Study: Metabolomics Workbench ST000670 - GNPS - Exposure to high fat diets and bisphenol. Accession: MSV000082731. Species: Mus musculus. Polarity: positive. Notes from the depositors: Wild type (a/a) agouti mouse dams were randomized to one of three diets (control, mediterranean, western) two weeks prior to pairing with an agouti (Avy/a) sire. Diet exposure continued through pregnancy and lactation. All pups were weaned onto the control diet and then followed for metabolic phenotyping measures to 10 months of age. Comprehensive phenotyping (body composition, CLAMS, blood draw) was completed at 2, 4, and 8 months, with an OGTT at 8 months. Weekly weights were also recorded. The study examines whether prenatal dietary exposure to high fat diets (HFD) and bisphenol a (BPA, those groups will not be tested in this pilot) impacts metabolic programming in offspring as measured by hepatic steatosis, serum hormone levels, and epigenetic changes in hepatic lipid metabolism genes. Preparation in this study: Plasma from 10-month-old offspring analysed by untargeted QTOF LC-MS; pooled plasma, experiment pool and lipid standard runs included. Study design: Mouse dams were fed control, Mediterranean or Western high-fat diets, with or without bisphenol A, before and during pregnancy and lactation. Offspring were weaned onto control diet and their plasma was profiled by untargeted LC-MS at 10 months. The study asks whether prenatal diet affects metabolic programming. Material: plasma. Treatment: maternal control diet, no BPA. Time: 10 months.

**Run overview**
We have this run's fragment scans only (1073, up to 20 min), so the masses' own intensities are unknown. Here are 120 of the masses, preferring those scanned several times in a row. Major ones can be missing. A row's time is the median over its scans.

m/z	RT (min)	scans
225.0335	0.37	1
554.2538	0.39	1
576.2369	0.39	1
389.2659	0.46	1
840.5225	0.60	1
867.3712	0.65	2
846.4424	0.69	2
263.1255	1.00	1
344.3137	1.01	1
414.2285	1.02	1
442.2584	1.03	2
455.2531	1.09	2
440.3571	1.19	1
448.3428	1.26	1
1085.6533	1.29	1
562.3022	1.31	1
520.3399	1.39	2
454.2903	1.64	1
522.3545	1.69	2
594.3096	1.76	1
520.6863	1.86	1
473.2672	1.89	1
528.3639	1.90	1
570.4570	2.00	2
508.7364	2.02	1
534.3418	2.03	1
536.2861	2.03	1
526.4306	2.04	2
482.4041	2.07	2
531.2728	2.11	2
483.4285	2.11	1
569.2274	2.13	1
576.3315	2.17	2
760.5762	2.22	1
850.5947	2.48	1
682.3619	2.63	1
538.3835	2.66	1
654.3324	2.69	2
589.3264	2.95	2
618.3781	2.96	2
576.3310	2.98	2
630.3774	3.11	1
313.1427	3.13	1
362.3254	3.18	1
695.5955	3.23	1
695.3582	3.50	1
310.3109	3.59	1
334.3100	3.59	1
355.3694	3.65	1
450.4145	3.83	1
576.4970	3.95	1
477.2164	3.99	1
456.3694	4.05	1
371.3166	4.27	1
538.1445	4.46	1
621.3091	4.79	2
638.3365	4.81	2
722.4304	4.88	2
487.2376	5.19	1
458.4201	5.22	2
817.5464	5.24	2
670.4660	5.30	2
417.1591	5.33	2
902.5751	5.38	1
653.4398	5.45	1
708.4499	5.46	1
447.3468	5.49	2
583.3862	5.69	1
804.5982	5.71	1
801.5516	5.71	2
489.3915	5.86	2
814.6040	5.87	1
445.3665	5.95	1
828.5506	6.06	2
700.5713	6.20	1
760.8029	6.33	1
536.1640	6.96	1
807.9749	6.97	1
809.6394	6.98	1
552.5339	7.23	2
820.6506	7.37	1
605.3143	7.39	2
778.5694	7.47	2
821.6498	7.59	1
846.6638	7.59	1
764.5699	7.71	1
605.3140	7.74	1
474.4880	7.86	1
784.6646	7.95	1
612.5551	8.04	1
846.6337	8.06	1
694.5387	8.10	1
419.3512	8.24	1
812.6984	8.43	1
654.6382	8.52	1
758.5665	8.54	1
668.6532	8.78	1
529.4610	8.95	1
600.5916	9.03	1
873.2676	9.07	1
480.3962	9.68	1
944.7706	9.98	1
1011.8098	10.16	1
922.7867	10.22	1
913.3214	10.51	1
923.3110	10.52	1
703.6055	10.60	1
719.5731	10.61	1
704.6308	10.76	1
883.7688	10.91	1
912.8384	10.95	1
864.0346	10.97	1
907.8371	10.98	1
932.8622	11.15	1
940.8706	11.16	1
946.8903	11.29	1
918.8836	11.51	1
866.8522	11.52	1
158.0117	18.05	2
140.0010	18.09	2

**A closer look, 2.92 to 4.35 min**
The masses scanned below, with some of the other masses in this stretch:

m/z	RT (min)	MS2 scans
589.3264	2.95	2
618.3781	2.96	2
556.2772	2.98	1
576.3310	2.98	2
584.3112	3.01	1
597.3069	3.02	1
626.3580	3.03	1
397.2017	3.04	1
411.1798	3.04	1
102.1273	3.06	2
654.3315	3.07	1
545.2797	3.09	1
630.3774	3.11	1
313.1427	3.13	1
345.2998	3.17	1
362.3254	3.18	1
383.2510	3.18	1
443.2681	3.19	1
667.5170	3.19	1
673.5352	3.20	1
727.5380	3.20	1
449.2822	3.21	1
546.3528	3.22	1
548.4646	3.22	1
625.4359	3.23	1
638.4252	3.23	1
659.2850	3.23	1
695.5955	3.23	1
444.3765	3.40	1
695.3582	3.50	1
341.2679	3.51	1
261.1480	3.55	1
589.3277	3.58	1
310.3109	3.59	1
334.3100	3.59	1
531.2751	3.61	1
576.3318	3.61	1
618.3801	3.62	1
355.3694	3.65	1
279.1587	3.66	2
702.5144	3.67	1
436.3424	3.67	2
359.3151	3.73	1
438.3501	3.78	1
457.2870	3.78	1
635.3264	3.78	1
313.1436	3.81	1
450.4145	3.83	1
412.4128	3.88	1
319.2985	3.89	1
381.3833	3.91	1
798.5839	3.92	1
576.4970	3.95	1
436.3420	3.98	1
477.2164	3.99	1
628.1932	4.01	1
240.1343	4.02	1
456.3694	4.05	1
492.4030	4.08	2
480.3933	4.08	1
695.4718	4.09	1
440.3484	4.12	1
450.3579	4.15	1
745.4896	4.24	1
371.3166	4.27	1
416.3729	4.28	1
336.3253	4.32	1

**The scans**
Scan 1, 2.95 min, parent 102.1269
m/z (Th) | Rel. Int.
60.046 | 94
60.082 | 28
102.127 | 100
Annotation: Tentative composition C6H16N+.

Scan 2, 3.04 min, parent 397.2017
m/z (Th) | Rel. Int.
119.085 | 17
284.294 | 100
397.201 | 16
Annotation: Tentative composition C24H29O5+. A better scan would help confirm this. Some main peaks are unassigned, so the spectrum may be mixed.

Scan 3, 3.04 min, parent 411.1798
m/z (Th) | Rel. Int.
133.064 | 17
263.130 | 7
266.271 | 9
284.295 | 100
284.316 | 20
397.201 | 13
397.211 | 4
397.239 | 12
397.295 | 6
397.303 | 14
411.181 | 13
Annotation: Tentative composition C24H27O6+. A better scan would help confirm this. Some main peaks are unassigned, so the spectrum may be mixed.

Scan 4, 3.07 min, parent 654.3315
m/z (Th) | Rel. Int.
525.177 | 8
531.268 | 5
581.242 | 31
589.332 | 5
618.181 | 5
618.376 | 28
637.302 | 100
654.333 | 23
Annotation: Tentatively CC(C)(C)c1ccc(OP2(=O)OCC3(CO2)COP(=O)(Oc2ccc(C(C)(C)C)cc2C(C)(C)C)OC3)c(C(C)(C)C)c1 (C33H50O8P2, [M+NH4]+). (p = 0.61).
Peaks: 525.177: C25H35O8P2+ (loss of C8H19N) | 581.242: C29H43O8P2+ (loss of C4H11N) | 637.302: C33H51O8P2+ (loss of NH3) | 654.333: C33H54NO8P2+ (precursor)
Possible structures for C33H50O8P2 [M+NH4]+ (probability): 0.61 CC(C)(C)c1ccc(OP2(=O)OCC3(CO2)COP(=O)(Oc2ccc(C(C)(C)C)cc2C(C)(C)C)OC3)c(C(C)(C)C)c1 | 0.39 none of these

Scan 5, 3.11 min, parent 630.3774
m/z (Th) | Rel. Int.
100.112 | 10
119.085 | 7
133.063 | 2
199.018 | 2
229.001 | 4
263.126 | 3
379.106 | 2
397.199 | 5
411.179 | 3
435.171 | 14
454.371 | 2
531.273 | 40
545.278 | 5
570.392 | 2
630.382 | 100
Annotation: Fragments with one fitting formula: 119.085 C9H11+, 100.112 C6H14N+.

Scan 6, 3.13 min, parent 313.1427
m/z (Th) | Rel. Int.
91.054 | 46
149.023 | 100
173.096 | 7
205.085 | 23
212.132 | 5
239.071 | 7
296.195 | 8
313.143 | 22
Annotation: Likely Benzyl butyl phthalate, CCCCOC(=O)c1ccccc1C(=O)OCc1ccccc1 or a close isomer (C19H20O4, [M+H]+). (p = 0.80). Class: Benzene and substituted derivatives.
Peaks: 91.054: C7H7+ | 149.023: C8H5O3+ (loss of C11H16O) | 173.096: C12H13O+ (loss of C7H8O3) | 205.085: C12H13O3+ (loss of C7H8O) | 239.071: C15H11O3+ (loss of C4H10O) | 313.143: C19H21O4+ (precursor)
Possible structures for C19H20O4 [M+H]+ (probability): 0.44 Benzyl butyl phthalate, CCCCOC(=O)c1ccccc1C(=O)OCc1ccccc1 | 0.56 none of these

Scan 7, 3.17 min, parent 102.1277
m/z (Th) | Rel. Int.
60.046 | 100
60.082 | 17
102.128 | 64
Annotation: Tentative composition C6H16N+.

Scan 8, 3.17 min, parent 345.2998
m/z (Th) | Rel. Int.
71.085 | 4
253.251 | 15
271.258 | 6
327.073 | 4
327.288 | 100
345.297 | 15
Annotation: Tentative composition C20H41O4+. A better scan would help confirm this. (p = 0.88).
Peaks: 71.085: C5H11+ | 327.288: C20H39O3+ (loss of H2O) | 345.297: C20H41O4+ (precursor)

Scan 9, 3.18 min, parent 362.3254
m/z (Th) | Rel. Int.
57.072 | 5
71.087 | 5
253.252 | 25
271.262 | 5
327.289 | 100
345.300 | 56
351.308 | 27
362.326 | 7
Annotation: Likely the lipid MG 17:0 (C20H40O4, [M+NH4]+). (p = 0.82).
Peaks: 71.087: C5H11+ | 253.252: C17H33O+ | 271.262: C17H35O2+ (loss of C3H9NO2) | 327.289: C20H39O3+ (loss of H2O + NH3) | 345.300: C20H41O4+ (loss of NH3) | 362.326: C20H44NO4+ (precursor)

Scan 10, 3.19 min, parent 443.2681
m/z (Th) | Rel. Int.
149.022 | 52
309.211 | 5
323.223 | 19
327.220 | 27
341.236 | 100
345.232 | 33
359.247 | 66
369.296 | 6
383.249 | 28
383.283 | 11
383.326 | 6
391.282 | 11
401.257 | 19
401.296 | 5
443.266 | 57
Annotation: Neutral losses: C2H2O to 401.257, C2H4O2 to 383.249.

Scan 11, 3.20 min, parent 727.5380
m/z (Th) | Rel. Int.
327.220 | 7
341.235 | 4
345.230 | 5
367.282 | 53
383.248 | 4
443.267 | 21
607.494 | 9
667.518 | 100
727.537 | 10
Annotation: Neutral losses: C2H4O2 to 667.518. Tentative formulas, best first: C40H76N2O7P+ 0.29.

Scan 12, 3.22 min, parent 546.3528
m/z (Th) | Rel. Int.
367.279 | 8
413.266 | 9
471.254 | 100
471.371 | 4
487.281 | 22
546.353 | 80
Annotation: Composition C26H54NNaO7P+; not identified further.

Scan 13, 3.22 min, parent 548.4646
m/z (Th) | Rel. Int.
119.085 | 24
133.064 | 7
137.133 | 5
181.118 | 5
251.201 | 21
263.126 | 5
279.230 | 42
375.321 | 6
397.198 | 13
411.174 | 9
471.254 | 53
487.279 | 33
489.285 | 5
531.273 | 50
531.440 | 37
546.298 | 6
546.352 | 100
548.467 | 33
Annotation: Neutral losses: NH3 to 531.440. Fragments with one fitting formula: 119.085 C9H11+.

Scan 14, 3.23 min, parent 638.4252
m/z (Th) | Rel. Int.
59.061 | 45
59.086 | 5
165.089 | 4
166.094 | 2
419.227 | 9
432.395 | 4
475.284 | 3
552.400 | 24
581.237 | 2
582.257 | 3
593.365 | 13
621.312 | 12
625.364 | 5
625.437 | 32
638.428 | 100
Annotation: Neutral losses: C2H7N to 593.365. Fragments with one fitting formula: 59.086 C4H11+, 59.061 C2H7N2+.

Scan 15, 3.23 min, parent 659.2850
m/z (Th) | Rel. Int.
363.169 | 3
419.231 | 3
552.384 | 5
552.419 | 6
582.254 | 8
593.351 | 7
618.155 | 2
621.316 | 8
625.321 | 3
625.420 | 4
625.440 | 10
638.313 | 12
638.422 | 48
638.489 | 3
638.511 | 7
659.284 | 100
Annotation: Tentative composition C33H50NaO8P2+. Another ion of the same compound would help confirm this.

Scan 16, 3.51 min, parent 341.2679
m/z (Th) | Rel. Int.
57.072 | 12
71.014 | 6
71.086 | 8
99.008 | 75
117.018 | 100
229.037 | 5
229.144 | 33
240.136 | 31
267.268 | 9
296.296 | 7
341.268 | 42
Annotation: [M+H]+ of C20H36O4, probably Bis(2-ethylhexyl), CCCCC(CC)COC(=O)C=CC(=O)OCC(CC)CCCC. (p = 0.77).
Peaks: 71.086: C5H11+ | 99.008: C4H3O3+ | 117.018: C4H5O4+ | 229.144: C12H21O4+ (piece *OC(=O)C=CC(=O)OCC(CC)CCCC) | 267.268: C18H35O+ (loss of C2H2O3) | 341.268: C20H37O4+ (precursor)
Possible structures for C20H36O4 [M+H]+ (probability): 0.77 Bis(2-ethylhexyl), CCCCC(CC)COC(=O)C=CC(=O)OCC(CC)CCCC | 0.23 none of these

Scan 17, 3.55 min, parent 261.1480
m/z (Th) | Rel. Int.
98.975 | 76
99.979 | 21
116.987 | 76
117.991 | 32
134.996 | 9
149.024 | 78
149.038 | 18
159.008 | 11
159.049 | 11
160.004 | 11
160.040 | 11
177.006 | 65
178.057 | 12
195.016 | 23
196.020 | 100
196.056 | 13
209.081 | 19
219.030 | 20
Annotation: Composition C16H21O3+; not identified further. Another ion of the same compound would help confirm this. Some main peaks are unassigned, so the spectrum may be mixed.

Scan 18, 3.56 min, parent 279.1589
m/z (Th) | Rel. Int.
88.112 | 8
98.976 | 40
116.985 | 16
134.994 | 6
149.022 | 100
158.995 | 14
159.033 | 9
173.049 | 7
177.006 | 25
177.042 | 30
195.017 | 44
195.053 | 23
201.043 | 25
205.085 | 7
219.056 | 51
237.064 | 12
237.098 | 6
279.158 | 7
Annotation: Composition C16H23O4+; not identified further. Some main peaks are unassigned, so the spectrum may be mixed.

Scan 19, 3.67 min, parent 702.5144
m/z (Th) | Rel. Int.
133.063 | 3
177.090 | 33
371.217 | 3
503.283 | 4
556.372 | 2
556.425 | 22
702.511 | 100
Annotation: Soblidotin, CCC(C)C(C(CC(=O)N1CCCC1C(OC)C(C)C(=O)NCCc1ccccc1)OC)N(C)C(=O)C(NC(=O)C(C(C)C)N(C)C)C(C)C or a close isomer (C39H67N5O6, [M+H]+). (p = 0.94).
Peaks: 177.090: C11H13O2+ | 371.217: C18H31N2O6+ | 556.372: C32H50N3O5+ (loss of C7H18N2O) | 702.511: C39H68N5O6+ (precursor)
Possible structures for C39H67N5O6 [M+H]+ (probability): 0.14 Soblidotin, CCC(C)C(C(CC(=O)N1CCCC1C(OC)C(C)C(=O)NCCc1ccccc1)OC)N(C)C(=O)C(NC(=O)C(C(C)C)N(C)C)C(C)C | 0.86 none of these

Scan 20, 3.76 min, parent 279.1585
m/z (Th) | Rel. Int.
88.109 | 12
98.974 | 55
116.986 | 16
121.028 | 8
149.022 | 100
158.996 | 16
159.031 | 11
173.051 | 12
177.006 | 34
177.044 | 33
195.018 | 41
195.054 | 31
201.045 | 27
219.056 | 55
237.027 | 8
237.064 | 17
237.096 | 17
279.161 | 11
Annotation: Composition C16H23O4+; not identified further. Some main peaks are unassigned, so the spectrum may be mixed.

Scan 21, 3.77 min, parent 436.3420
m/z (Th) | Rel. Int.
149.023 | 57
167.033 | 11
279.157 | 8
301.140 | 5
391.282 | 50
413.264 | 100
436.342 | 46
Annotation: Likely formula C26H42O4 ([M+NH4]+, ion C26H46NO4+). A better scan would help confirm this. (p = 0.87).
Peaks: 149.023: C8H5O3+ | 167.033: C8H7O4+ | 279.157: C16H23O4+ (loss of C10H23N) | 391.282: C24H39O4+ (loss of C2H7N) | 436.342: C26H46NO4+ (precursor)

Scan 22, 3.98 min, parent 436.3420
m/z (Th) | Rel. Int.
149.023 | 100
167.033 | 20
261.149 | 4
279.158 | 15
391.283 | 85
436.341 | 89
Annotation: Likely formula C26H42O4 ([M+NH4]+, ion C26H46NO4+). (p = 0.94).
Peaks: 149.023: C8H5O3+ | 167.033: C8H7O4+ | 279.158: C16H23O4+ (loss of C10H23N) | 391.283: C24H39O4+ (loss of C2H7N) | 436.341: C26H46NO4+ (precursor)

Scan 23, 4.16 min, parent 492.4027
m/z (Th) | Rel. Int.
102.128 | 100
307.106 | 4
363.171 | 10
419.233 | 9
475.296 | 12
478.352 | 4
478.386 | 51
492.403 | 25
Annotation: Tentative composition C30H54NO4+. (p = 0.50).
Peaks: 102.128: C6H16N+ | 478.386: C29H52NO4+ (loss of CH2) | 492.403: C30H54NO4+ (precursor)

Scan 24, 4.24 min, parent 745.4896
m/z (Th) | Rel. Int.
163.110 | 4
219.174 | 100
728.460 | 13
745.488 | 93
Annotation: Tentatively CC(C)(C)c1cc(Cn2c(=O)n(Cc3cc(C(C)(C)C)c(O)c(C(C)(C)C)c3)c(=O)n(Cc3cc(C(C)(C)C)c(O)c(C(C)(C)C)c3)c2=O)ccc1O (C44H61N3O6, [M+NH4]+). (p = 0.67). Class: Benzene and substituted derivatives.
Peaks: 219.174: C15H23O+ | 728.460: C44H62N3O6+ (loss of NH3) | 745.488: C44H65N4O6+ (precursor)
Possible structures for C44H61N3O6 [M+NH4]+ (probability): 0.67 CC(C)(C)c1cc(Cn2c(=O)n(Cc3cc(C(C)(C)C)c(O)c(C(C)(C)C)c3)c(=O)n(Cc3cc(C(C)(C)C)c(O)c(C(C)(C)C)c3)c2=O)ccc1O | 0.33 none of these

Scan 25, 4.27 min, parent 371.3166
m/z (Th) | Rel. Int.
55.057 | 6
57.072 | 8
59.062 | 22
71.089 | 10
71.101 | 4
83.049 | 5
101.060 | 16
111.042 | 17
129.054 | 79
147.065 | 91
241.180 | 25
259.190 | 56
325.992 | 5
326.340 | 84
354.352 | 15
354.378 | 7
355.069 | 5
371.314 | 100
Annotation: Likely formula C22H42O4 ([M+H]+, ion C22H43O4+). (p = 0.99).
Peaks: 83.049: C5H7O+ | 101.060: C5H9O2+ | 129.054: C6H9O3+ | 147.065: C6H11O4+ | 241.180: C14H25O3+ (loss of C8H18O) | 259.190: C14H27O4+ (loss of C8H16) | 371.314: C22H43O4+ (precursor)

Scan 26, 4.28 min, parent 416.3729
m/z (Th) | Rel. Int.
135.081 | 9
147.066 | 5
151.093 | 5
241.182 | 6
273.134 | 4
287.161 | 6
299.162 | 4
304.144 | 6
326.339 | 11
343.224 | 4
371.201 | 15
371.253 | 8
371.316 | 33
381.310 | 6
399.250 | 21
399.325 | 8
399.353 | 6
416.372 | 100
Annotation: Tentative composition C24H50NO4+.

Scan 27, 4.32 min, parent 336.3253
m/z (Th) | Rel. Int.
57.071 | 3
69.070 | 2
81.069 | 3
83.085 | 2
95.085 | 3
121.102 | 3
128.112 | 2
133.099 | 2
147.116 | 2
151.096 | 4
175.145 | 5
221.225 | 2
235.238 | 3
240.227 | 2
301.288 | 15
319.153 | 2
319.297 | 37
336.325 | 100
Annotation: Tentative composition C22H42NO+. (p = 0.56).
Peaks: 57.071: C4H9+ | 69.070: C5H9+ | 81.069: C6H9+ | 83.085: C6H11+ | 95.085: C7H11+ | 121.102: C9H13+ | 147.116: C11H15+ | 221.225: C16H29+ (loss of C6H13NO) | 301.288: C22H37+ (loss of H2O + NH3) | 319.297: C22H39O+ (loss of NH3) | 336.325: C22H42NO+ (precursor)

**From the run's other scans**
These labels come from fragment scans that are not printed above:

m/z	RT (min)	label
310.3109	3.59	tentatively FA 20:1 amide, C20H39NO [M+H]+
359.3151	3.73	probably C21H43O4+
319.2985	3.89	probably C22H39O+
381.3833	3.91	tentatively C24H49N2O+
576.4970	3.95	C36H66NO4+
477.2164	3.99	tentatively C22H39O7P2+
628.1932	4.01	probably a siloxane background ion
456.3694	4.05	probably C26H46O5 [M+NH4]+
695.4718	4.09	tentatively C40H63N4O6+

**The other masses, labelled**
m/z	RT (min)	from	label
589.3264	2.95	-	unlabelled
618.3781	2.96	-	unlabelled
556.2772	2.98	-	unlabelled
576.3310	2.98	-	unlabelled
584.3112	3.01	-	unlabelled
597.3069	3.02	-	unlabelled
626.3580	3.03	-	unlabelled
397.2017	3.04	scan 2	tentatively C24H29O5+ (the spectrum may be mixed)
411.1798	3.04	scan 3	tentatively C24H27O6+ (the spectrum may be mixed)
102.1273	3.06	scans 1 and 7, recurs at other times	tentatively C6H16N+ (perhaps background, or a peak's tail)
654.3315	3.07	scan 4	tentatively CC(C)(C)c1ccc(OP2(=O)OCC3(CO2)COP(=O)(Oc2ccc(C(C)(C)C)cc2C(C)(C)C)OC3)c(C(C)(C)C)c1, C33H50O8P2 [M+NH4]+, usually a lab contaminant
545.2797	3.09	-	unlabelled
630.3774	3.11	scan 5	unlabelled
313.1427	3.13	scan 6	likely Benzyl butyl phthalate or an isomer, C19H20O4 [M+H]+, usually a lab contaminant
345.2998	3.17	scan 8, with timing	probably [M+H]+ of the molecule that gives 362.3254 (likely MG 17:0)
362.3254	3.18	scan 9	likely MG 17:0, C20H40O4 [M+NH4]+
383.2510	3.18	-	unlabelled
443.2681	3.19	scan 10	unlabelled
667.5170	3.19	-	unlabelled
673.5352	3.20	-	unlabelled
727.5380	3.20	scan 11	unlabelled
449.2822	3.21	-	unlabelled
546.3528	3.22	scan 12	probably C26H54NNaO7P+
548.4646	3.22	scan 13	unlabelled
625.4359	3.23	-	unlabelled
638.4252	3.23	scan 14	unlabelled
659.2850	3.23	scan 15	tentatively C33H50NaO8P2+
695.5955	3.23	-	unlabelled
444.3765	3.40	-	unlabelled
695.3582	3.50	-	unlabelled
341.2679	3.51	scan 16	likely Bis(2-ethylhexyl), C20H36O4 [M+H]+, usually a lab contaminant
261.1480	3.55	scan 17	probably C16H21O3+ (the spectrum may be mixed)
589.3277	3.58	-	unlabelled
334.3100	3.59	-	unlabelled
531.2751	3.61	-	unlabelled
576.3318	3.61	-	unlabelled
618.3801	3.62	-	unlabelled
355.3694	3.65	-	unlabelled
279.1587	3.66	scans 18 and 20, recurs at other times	probably C16H23O4+ (the spectrum may be mixed) (perhaps background, or a peak's tail)
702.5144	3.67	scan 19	Soblidotin or an isomer, C39H67N5O6 [M+H]+
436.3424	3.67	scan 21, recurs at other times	probably C26H42O4 [M+NH4]+ (perhaps background, or a peak's tail)
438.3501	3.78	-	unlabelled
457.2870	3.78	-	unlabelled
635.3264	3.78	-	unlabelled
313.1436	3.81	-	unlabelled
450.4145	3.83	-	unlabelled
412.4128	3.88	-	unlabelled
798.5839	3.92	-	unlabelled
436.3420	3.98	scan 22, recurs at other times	probably C26H42O4 [M+NH4]+ (perhaps background, or a peak's tail)
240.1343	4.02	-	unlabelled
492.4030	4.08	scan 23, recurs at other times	tentatively C30H54NO4+ (perhaps background, or a peak's tail)
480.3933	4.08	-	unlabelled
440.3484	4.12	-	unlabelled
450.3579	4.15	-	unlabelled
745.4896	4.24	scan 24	tentatively CC(C)(C)c1cc(Cn2c(=O)n(Cc3cc(C(C)(C)C)c(O)c(C(C)(C)C)c3)c(=O)n(Cc3cc(C(C)(C)C)c(O)c(C(C)(C)C)c3)c2=O)ccc1O, C44H61N3O6 [M+NH4]+, usually a lab contaminant
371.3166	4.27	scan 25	probably C22H42O4 [M+H]+
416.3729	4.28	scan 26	tentatively C24H50NO4+
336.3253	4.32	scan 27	tentatively C22H42NO+

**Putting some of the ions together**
- At 3.18 min, 2 masses probably come from one molecule, likely MG 17:0 (C20H40O4): 362.3254 [M+NH4]+ and 345.2998 [M+H]+.